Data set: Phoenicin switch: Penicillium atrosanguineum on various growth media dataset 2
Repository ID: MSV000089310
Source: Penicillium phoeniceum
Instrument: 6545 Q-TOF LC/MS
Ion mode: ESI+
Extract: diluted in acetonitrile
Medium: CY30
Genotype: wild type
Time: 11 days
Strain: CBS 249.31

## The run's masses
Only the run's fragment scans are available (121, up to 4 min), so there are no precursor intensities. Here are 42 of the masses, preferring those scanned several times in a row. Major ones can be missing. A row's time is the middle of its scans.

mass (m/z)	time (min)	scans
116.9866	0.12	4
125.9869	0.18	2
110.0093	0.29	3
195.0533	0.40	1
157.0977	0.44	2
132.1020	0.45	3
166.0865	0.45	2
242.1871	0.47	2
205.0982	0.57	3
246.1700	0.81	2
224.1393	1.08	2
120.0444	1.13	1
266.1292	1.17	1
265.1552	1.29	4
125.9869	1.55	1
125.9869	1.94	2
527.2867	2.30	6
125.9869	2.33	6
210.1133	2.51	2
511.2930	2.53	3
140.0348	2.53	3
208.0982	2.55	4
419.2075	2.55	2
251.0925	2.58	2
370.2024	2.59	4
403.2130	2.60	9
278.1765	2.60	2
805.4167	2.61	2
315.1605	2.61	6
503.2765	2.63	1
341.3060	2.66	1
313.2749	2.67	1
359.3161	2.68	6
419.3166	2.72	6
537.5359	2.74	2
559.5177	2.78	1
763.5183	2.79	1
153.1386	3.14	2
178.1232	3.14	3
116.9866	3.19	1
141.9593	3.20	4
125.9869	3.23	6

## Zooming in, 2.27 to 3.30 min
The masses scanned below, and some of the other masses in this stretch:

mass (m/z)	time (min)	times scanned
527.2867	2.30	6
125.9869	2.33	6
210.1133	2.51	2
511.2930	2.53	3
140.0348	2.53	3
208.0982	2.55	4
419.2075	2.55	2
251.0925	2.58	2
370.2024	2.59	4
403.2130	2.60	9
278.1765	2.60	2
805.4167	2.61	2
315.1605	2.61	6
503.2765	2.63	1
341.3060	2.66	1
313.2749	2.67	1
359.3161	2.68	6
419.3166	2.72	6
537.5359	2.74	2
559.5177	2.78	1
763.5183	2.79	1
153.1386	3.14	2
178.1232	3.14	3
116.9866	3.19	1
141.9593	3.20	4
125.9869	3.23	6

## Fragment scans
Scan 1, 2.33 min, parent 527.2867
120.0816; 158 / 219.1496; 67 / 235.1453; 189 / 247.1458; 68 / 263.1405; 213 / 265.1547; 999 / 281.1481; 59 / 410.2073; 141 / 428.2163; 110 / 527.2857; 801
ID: Likely formula C28H38N4O6 ([M+H]+, ion C28H39N4O6+). Confidence 1.00.
Annotated peaks: m/z 527.2857 C28H39N4O6+ (precursor); m/z 428.2163 C23H30N3O5+ (C5H9NO lost); m/z 410.2073 C23H28N3O4+; m/z 265.1547 C14H21N2O3+; m/z 219.1496 C13H19N2O+; m/z 120.0816 C8H10N+
Ranked candidates for C28H38N4O6 [M+H]+: CC(C)C(N)C(=O)NC(Cc1ccc(O)cc1)C(=O)NC(Cc1ccccc1)C(=O)NC(C(=O)O)C(C)C (in silico) 0.18; not listed 0.82

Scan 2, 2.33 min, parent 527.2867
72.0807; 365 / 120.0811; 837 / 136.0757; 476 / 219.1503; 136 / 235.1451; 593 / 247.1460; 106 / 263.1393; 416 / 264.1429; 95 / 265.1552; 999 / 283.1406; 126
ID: Likely formula C28H38N4O6 ([M+H]+, ion C28H39N4O6+). Confidence 0.99.
Annotated peaks: m/z 219.1503 C13H19N2O+; m/z 136.0757 C8H10NO+; m/z 120.0811 C8H10N+; m/z 72.0807 C4H10N+
Ranked candidates for C28H38N4O6 [M+H]+: CC(C)C(N)C(=O)NC(Cc1ccc(O)cc1)C(=O)NC(Cc1ccccc1)C(=O)NC(C(=O)O)C(C)C (in silico) 0.19; not listed 0.81

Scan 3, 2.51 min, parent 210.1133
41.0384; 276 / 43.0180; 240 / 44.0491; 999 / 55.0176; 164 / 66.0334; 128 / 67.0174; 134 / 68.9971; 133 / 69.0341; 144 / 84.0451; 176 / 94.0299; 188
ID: Ion formula probably C11H16NO3+. Confidence 0.67.
Annotated peaks: m/z 94.0299 C5H4NO+; m/z 84.0451 C4H6NO+; m/z 69.0341 C4H5O+; m/z 68.9971 C3HO2+; m/z 67.0174 C4H3O+; m/z 66.0334 C4H4N+; m/z 55.0176 C3H3O+; m/z 44.0491 C2H6N+; m/z 43.0180 C2H3O+; m/z 41.0384 C3H5+

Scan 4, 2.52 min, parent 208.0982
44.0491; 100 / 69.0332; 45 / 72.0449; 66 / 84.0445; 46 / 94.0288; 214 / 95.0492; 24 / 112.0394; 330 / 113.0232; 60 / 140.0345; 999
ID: Composition C11H14NO3+; not identified further. Confidence 0.99.
Annotated peaks: m/z 140.0345 C6H6NO3+ (C5H8 lost); m/z 113.0232 C5H5O3+ (C6H9N lost); m/z 112.0394 C5H6NO2+ (C6H8O lost); m/z 94.0288 C5H4NO+; m/z 84.0445 C4H6NO+; m/z 72.0449 C3H6NO+; m/z 69.0332 C4H5O+; m/z 44.0491 C2H6N+

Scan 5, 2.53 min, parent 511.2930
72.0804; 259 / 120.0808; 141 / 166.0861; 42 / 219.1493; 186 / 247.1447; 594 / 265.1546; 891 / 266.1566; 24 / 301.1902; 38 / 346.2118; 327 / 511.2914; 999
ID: Likely formula C28H38N4O5 ([M+H]+, ion C28H39N4O5+). Confidence 1.00.
Annotated peaks: m/z 511.2914 C28H39N4O5+ (precursor); m/z 301.1902 C18H25N2O2+; m/z 265.1546 C14H21N2O3+; m/z 219.1493 C13H19N2O+; m/z 166.0861 C9H12NO2+; m/z 120.0808 C8H10N+; m/z 72.0804 C4H10N+
Ranked candidates for C28H38N4O5 [M+H]+: Bilaid A, CC(C)C(NC(=O)C(N)Cc1ccccc1)C(=O)NC(C(=O)NC(Cc1ccccc1)C(=O)O)C(C)C 0.44; CC(C)C(N)C(=O)NC(Cc1ccccc1)C(=O)NC(C(=O)NC(Cc1ccccc1)C(=O)O)C(C)C (in silico) 0.03; not listed 0.53

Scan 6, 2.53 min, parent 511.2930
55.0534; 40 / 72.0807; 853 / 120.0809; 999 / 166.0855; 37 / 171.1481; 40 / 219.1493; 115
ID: Composition C28H39N4O5+; not identified further. Confidence 1.00.
Annotated peaks: m/z 219.1493 C13H19N2O+; m/z 171.1481 C9H19N2O+; m/z 120.0809 C8H10N+; m/z 72.0807 C4H10N+

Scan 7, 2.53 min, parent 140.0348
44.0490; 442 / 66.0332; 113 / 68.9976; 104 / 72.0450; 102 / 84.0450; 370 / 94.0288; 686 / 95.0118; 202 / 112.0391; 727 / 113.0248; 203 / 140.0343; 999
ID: Composition C6H6NO3+; not identified further. Confidence 0.92.
Annotated peaks: m/z 140.0343 C6H6NO3+ (precursor); m/z 113.0248 C5H5O3+ (HCN lost); m/z 112.0391 C5H6NO2+ (CO lost); m/z 95.0118 C5H3O2+ (CH3NO lost); m/z 94.0288 C5H4NO+ (CH2O2 lost); m/z 84.0450 C4H6NO+ (C2O2 lost); m/z 68.9976 C3HO2+ (C3H5NO lost); m/z 66.0332 C4H4N+ (C2H2O3 lost)

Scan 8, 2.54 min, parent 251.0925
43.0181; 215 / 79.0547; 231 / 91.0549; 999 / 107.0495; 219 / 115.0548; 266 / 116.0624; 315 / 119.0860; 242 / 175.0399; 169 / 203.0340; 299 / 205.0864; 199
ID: Citrinin, CC1=C2C(=COC(C)C2C)C(O)=C(C(=O)O)C1=O; C13H14O5, [M+H]+. No standard was run. Confidence 0.99. Class: Benzopyrans.
Annotated peaks: m/z 205.0864 C12H13O3+ (CH2O2 lost); m/z 203.0340 C11H7O4+; m/z 175.0399 C10H7O3+ (C3H8O2 lost); m/z 119.0860 C9H11+; m/z 115.0548 C9H7+; m/z 107.0495 C7H7O+; m/z 91.0549 C7H7+; m/z 79.0547 C6H7+; m/z 43.0181 C2H3O+
Ranked candidates for C13H14O5 [M+H]+: Citrinin, CC1=C2C(=COC(C)C2C)C(O)=C(C(=O)O)C1=O 0.99; not listed 0.01

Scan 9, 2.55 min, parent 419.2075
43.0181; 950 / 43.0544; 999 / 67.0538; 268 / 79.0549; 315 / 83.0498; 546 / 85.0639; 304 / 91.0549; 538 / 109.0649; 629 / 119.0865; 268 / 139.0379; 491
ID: Ion formula probably C23H31O7+. Confidence 0.52.
Annotated peaks: m/z 139.0379 C7H7O3+; m/z 119.0865 C9H11+; m/z 109.0649 C7H9O+; m/z 91.0549 C7H7+; m/z 85.0639 C5H9O+; m/z 83.0498 C5H7O+; m/z 79.0549 C6H7+; m/z 67.0538 C5H7+; m/z 43.0544 C3H7+; m/z 43.0181 C2H3O+

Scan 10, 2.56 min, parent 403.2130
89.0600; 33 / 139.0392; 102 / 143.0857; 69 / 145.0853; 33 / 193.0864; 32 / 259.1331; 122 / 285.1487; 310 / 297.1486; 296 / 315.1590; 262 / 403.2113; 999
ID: Composition C23H31O6+; not identified further. Confidence 1.00.
Annotated peaks: m/z 403.2113 C23H31O6+ (precursor); m/z 315.1590 C19H23O4+ (C4H8O2 lost); m/z 297.1486 C19H21O3+; m/z 285.1487 C18H21O3+; m/z 259.1331 C16H19O3+; m/z 193.0864 C11H13O3+; m/z 145.0853 C7H13O3+; m/z 143.0857 C11H11+; m/z 139.0392 C7H7O3+

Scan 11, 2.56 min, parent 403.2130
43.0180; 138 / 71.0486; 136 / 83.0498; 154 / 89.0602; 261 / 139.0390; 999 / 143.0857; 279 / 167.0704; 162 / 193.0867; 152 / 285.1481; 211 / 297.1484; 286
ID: Composition C23H31O6+; not identified further. Confidence 1.00.
Annotated peaks: m/z 297.1484 C19H21O3+; m/z 285.1481 C18H21O3+; m/z 193.0867 C11H13O3+; m/z 167.0704 C9H11O3+; m/z 143.0857 C11H11+; m/z 139.0390 C7H7O3+; m/z 83.0498 C5H7O+; m/z 71.0486 C4H7O+; m/z 43.0180 C2H3O+

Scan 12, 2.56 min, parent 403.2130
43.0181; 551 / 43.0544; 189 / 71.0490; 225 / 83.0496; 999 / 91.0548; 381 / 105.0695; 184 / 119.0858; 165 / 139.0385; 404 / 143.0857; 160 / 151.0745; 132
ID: Composition C23H31O6+; not identified further. Confidence 1.00. Class: Pyrans.
Annotated peaks: m/z 151.0745 C9H11O2+; m/z 143.0857 C11H11+; m/z 139.0385 C7H7O3+; m/z 119.0858 C9H11+; m/z 105.0695 C8H9+; m/z 91.0548 C7H7+; m/z 83.0496 C5H7O+; m/z 71.0490 C4H7O+; m/z 43.0544 C3H7+; m/z 43.0181 C2H3O+

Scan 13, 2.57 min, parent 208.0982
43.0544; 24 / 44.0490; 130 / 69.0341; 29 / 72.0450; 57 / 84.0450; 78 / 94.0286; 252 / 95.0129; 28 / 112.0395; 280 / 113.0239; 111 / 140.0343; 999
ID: Composition C11H14NO3+; not identified further. Confidence 0.99.
Annotated peaks: m/z 140.0343 C6H6NO3+ (C5H8 lost); m/z 113.0239 C5H5O3+ (C6H9N lost); m/z 112.0395 C5H6NO2+ (C6H8O lost); m/z 94.0286 C5H4NO+; m/z 84.0450 C4H6NO+; m/z 72.0450 C3H6NO+; m/z 44.0490 C2H6N+

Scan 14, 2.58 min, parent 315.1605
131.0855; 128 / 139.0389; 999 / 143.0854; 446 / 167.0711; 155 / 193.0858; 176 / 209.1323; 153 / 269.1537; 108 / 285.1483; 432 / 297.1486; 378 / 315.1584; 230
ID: Composition C19H23O4+; not identified further. May be an in-source fragment. Confidence 0.99.
Annotated peaks: m/z 315.1584 C19H23O4+ (precursor); m/z 297.1486 C19H21O3+ (H2O lost); m/z 285.1483 C18H21O3+ (CH2O lost); m/z 269.1537 C18H21O2+ (CH2O2 lost); m/z 209.1323 C16H17+; m/z 193.0858 C11H13O3+; m/z 167.0711 C9H11O3+; m/z 143.0854 C11H11+; m/z 139.0389 C7H7O3+; m/z 131.0855 C10H11+

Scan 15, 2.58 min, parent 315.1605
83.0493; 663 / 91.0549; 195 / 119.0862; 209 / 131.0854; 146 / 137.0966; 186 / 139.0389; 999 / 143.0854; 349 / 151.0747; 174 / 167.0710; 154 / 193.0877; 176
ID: Composition C19H23O4+; not identified further. May be an in-source fragment. Confidence 0.99.
Annotated peaks: m/z 167.0710 C9H11O3+; m/z 151.0747 C9H11O2+; m/z 143.0854 C11H11+; m/z 139.0389 C7H7O3+; m/z 137.0966 C9H13O+; m/z 131.0854 C10H11+; m/z 119.0862 C9H11+; m/z 91.0549 C7H7+; m/z 83.0493 C5H7O+

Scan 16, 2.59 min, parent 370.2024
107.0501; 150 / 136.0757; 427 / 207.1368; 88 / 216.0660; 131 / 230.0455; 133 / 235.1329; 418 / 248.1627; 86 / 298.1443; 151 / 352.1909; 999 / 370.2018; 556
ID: Formula only (level 4): ion C22H28NO4+; adduct uncertain.
Annotated peaks: m/z 370.2018 C22H28NO4+ (precursor); m/z 352.1909 C22H26NO3+ (H2O lost); m/z 298.1443 C18H20NO3+ (C4H8O lost); m/z 248.1627 C15H22NO2+; m/z 235.1329 C14H19O3+; m/z 230.0455 C12H8NO4+; m/z 216.0660 C12H10NO3+; m/z 207.1368 C13H19O2+; m/z 136.0757 C8H10NO+; m/z 107.0501 C7H7O+

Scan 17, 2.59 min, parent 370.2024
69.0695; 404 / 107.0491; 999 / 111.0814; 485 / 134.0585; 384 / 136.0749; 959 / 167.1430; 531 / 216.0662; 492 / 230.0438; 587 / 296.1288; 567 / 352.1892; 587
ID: Precursor loses H2O to 352.1892. Ranked ion formulas (unconfirmed): C22H28NO4+ 0.89. If right, neutral C22H27NO4, [M+H]+. Assuming C22H28NO4+: assigned product ions: 352.1892 C22H26NO3+, 296.1288 C18H18NO3+, 230.0438 C12H8NO4+, 216.0662 C12H10NO3+, 167.1430 C11H19O+, 136.0749 C8H10NO+, 134.0585 C8H8NO+, 111.0814 C7H11O+, 107.0491 C7H7O+, 69.0695 C5H9+.

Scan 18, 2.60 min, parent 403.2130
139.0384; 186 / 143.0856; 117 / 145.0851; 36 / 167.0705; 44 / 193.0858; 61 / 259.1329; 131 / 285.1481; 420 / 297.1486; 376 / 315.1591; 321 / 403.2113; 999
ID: Composition C23H31O6+; not identified further. Confidence 1.00. Class: Pyrans.
Annotated peaks: m/z 403.2113 C23H31O6+ (precursor); m/z 315.1591 C19H23O4+ (C4H8O2 lost); m/z 297.1486 C19H21O3+; m/z 285.1481 C18H21O3+; m/z 259.1329 C16H19O3+; m/z 193.0858 C11H13O3+; m/z 167.0705 C9H11O3+; m/z 145.0851 C7H13O3+; m/z 143.0856 C11H11+; m/z 139.0384 C7H7O3+

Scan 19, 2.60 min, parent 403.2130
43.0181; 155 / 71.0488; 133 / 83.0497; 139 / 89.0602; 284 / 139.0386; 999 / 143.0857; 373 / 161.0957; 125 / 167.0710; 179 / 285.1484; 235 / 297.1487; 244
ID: Composition C23H31O6+; not identified further. Confidence 1.00.
Annotated peaks: m/z 297.1487 C19H21O3+; m/z 285.1484 C18H21O3+; m/z 167.0710 C9H11O3+; m/z 161.0957 C11H13O+; m/z 143.0857 C11H11+; m/z 139.0386 C7H7O3+; m/z 83.0497 C5H7O+; m/z 71.0488 C4H7O+; m/z 43.0181 C2H3O+

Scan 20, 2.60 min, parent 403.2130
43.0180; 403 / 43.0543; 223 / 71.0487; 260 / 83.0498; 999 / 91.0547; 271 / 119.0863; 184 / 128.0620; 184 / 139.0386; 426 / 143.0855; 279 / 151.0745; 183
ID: Composition C23H31O6+; not identified further. Confidence 1.00.
Annotated peaks: m/z 151.0745 C9H11O2+; m/z 143.0855 C11H11+; m/z 139.0386 C7H7O3+; m/z 119.0863 C9H11+; m/z 91.0547 C7H7+; m/z 83.0498 C5H7O+; m/z 71.0487 C4H7O+; m/z 43.0543 C3H7+; m/z 43.0180 C2H3O+

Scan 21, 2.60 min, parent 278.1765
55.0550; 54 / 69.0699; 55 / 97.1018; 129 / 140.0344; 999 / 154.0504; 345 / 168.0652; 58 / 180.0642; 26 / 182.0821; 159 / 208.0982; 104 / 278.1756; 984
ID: Level 3: C16H23NO3 | [M+H]+ | 2-hydroxy-6,6a,8,10-tetramethyl-6,7,8,9,10,10a-hexahydroisochromeno[4,3-c]pyridin-1-one or isomer | CC1CC(C)C2c3c(ccn(O)c3=O)OC(C)C2(C)C1.
Annotated peaks: m/z 278.1756 C16H24NO3+ (precursor); m/z 208.0982 C11H14NO3+ (C5H10 lost); m/z 182.0821 C9H12NO3+ (C7H12 lost); m/z 180.0642 C9H10NO3+ (C7H14 lost); m/z 168.0652 C8H10NO3+; m/z 154.0504 C7H8NO3+; m/z 140.0344 C6H6NO3+

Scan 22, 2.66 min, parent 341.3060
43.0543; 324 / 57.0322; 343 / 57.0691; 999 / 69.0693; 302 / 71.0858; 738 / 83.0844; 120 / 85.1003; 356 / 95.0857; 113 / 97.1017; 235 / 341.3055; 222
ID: Likely the lipid MG 18:0 (C21H42O4, [M+H-H2O]+). Confidence 0.79.
Annotated peaks: m/z 341.3055 C21H41O3+ (precursor); m/z 97.1017 C7H13+; m/z 95.0857 C7H11+; m/z 85.1003 C6H13+; m/z 83.0844 C6H11+; m/z 71.0858 C5H11+; m/z 69.0693 C5H9+; m/z 57.0691 C4H9+; m/z 57.0322 C3H5O+; m/z 43.0543 C3H7+

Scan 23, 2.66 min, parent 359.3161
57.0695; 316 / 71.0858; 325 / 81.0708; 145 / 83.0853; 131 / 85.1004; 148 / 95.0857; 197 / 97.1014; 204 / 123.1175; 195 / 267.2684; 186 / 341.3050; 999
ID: Elutes with scan 22, and together they fit one molecule, C21H42O4, as [M+H-H2O]+ there and [M+H]+ here. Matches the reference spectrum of MG 18:0: C21H42O4, ion [M+H]+.
Annotated peaks: m/z 341.3050 C21H41O3+ (H2O lost); m/z 267.2684 C18H35O+ (C3H8O3 lost); m/z 123.1175 C9H15+; m/z 97.1014 C7H13+; m/z 95.0857 C7H11+; m/z 85.1004 C6H13+; m/z 83.0853 C6H11+; m/z 81.0708 C6H9+; m/z 71.0858 C5H11+; m/z 57.0695 C4H9+

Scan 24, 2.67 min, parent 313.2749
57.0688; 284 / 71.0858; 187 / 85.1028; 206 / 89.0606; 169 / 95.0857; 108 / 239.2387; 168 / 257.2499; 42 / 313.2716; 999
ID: Ion formula probably C19H37O3+. Confidence 0.50.
Annotated peaks: m/z 313.2716 C19H37O3+ (precursor); m/z 239.2387 C16H31O+ (C3H6O2 lost); m/z 95.0857 C7H11+; m/z 85.1028 C6H13+; m/z 71.0858 C5H11+; m/z 57.0688 C4H9+
Ranked candidates for C19H40O5 [M+H-2H2O]+: 2-[2-[2-(2-undecoxyethoxy)ethoxy]ethoxy]ethanol, CCCCCCCCCCCOCCOCCOCCOCCO 0.16; not listed 0.84

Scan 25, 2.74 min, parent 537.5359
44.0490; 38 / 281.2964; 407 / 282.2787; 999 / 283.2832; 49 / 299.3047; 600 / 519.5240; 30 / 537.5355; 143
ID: Tentatively N-[2-(hexadecanoylamino)ethyl]hexadecanamide, CCCCCCCCCCCCCCCC(=O)NCCNC(=O)CCCCCCCCCCCCCCC or a related isomer (C34H68N2O2, [M+H]+). Confidence 0.68. Class: Fatty Acyls.
Annotated peaks: m/z 537.5355 C34H69N2O2+ (precursor); m/z 299.3047 C18H39N2O+; m/z 282.2787 C18H36NO+; m/z 281.2964 C18H37N2+

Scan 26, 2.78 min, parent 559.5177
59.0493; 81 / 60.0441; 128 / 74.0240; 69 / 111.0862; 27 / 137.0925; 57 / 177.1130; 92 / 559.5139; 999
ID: Elutes with scan 25, and the two masses fit one molecule, C34H68N2O2, as [M+H]+ there and [M+Na]+ here. Tentatively N-[2-(hexadecanoylamino)ethyl]hexadecanamide, CCCCCCCCCCCCCCCC(=O)NCCNC(=O)CCCCCCCCCCCCCCC or a related isomer (C34H68N2O2, [M+Na]+). This ion alone may not settle the call. Confidence 0.62.
Annotated peaks: m/z 559.5139 C34H68N2NaO2+ (precursor); m/z 137.0925 C7H14NaO+; m/z 74.0240 C2H4NO2+; m/z 60.0441 C2H6NO+; m/z 59.0493 C3H7O+

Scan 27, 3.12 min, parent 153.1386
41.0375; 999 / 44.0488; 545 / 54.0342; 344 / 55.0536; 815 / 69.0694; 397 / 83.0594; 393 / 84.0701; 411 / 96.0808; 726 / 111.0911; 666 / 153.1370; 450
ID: [M+H]+ of C9H16N2. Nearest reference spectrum 1,8-Diazabicyclo[5.4.0]undec-7-ene, C1CCC2=NCCCN2CC1; the fit is partial, so an isomer is as likely.
Annotated peaks: m/z 153.1370 C9H17N2+ (precursor); m/z 111.0911 C6H11N2+ (C3H6 lost); m/z 96.0808 C6H10N+ (C3H7N lost); m/z 83.0594 C4H7N2+ (C5H10 lost); m/z 69.0694 C5H9+ (C4H8N2 lost); m/z 55.0536 C4H7+ (C5H10N2 lost); m/z 54.0342 C3H4N+ (C6H13N lost); m/z 44.0488 C2H6N+; m/z 41.0375 C3H5+

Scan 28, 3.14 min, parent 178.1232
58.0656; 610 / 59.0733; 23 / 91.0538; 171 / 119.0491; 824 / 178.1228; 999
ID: Composition C11H16NO+; not identified further. Confidence 1.00.
Annotated peaks: m/z 178.1228 C11H16NO+ (precursor); m/z 119.0491 C8H7O+ (C3H9N lost); m/z 91.0538 C7H7+ (C4H9NO lost); m/z 58.0656 C3H8N+
Ranked candidates for C11H16NO [M]+: (3-formylphenyl)methyl-trimethylazanium, C[N+](C)(C)Cc1cccc(C=O)c1 0.34; (2-formylphenyl)methyl-trimethylazanium, C[N+](C)(C)Cc1ccccc1C=O 0.27; trimethyl(phenacyl)azanium, C[N+](C)(C)CC(=O)c1ccccc1 0.16; (4-formylphenyl)methyl-trimethylazanium, C[N+](C)(C)Cc1ccc(C=O)cc1 0.04; not listed 0.19

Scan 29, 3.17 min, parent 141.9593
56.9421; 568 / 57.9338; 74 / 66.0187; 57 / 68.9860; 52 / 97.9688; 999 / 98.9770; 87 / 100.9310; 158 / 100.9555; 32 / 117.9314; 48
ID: Likely inorganic or metal-containing ion. Confidence 0.80.

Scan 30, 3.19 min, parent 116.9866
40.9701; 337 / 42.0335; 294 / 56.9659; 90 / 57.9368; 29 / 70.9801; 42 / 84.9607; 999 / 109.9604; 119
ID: Likely inorganic or metal-containing ion. Confidence 0.80.

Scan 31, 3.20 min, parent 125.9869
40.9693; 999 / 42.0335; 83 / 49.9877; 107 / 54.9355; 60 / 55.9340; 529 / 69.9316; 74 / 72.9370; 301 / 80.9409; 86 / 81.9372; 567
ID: Likely inorganic or metal-containing ion. Confidence 0.80.

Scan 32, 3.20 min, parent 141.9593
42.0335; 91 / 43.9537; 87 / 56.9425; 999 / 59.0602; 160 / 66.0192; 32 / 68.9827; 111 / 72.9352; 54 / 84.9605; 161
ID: Likely inorganic or metal-containing ion. Confidence 0.80.

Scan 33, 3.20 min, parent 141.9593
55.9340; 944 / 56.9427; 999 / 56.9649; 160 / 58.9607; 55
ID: Likely inorganic or metal-containing ion. Confidence 0.80.

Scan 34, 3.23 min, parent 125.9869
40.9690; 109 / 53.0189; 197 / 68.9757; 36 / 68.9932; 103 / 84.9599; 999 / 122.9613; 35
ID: Likely inorganic or metal-containing ion. A better scan would help confirm this. Confidence 0.72.

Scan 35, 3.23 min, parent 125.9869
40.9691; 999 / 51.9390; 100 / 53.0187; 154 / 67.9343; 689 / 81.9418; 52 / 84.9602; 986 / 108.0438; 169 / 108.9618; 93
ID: Likely inorganic or metal-containing ion. Confidence 0.80.

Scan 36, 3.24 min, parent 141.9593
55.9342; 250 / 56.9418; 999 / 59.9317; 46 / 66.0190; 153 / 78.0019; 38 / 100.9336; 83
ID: Likely inorganic or metal-containing ion. Confidence 0.80.

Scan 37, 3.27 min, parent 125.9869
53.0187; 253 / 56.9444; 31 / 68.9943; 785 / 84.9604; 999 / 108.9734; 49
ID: Likely inorganic or metal-containing ion. A better scan would help confirm this. Confidence 0.72.

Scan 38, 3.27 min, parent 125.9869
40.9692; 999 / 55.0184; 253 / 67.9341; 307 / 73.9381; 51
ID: Likely inorganic or metal-containing ion. Confidence 0.80.

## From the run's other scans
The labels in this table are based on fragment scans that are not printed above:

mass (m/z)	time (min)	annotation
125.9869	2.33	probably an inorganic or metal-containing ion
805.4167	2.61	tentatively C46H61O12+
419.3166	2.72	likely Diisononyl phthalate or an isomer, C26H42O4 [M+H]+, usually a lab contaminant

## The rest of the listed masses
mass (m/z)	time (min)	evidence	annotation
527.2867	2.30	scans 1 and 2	probably C28H38N4O6 [M+H]+
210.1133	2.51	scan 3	tentatively C11H16NO3+
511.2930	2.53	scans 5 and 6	probably C28H38N4O5 [M+H]+
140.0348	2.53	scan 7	C6H6NO3+
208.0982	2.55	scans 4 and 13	C11H14NO3+
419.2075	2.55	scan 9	tentatively C23H31O7+
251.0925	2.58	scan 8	Citrinin, C13H14O5 [M+H]+
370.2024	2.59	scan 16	C22H28NO4+
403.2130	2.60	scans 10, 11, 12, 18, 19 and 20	C23H31O6+
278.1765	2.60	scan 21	tentatively 2-hydroxy-6,6a,8,10-tetramethyl-6,7,8,9,10,10a-hexahydroisochromeno[4,3-c]pyridin-1-one or an isomer, C16H23NO3 [M+H]+
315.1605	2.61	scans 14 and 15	C19H23O4+
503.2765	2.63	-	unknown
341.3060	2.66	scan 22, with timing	probably [M+H-H2O]+ of the molecule that gives 359.3161 (putatively MG 18:0)
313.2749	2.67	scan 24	tentatively C19H37O3+
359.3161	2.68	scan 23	putatively MG 18:0, C21H42O4 [M+H]+
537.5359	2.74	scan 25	tentatively N-[2-(hexadecanoylamino)ethyl]hexadecanamide or an isomer, C34H68N2O2 [M+H]+, usually a lab contaminant
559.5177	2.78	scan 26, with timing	probably [M+Na]+ of the molecule that gives 537.5359 (tentatively N-[2-(hexadecanoylamino)ethyl]hexadecanamide or an isomer), usually a lab contaminant
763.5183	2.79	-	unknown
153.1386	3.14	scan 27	tentatively 1,8-Diazabicyclo[5.4.0]undec-7-ene or an isomer, C9H16N2 [M+H]+, usually a lab contaminant
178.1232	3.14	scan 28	C11H16NO+
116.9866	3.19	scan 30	probably an inorganic or metal-containing ion
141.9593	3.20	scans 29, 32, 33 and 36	probably an inorganic or metal-containing ion
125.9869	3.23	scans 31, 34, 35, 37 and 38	probably an inorganic or metal-containing ion

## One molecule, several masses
- At 2.68 min, 2 masses probably come from one molecule, putatively MG 18:0 (C21H42O4): 359.3161 [M+H]+ and 341.3060 [M+H-H2O]+.
- At 2.74 min, 2 masses probably come from one molecule, tentatively N-[2-(hexadecanoylamino)ethyl]hexadecanamide or an isomer (C34H68N2O2), usually a lab contaminant: 537.5359 [M+H]+ and 559.5177 [M+Na]+.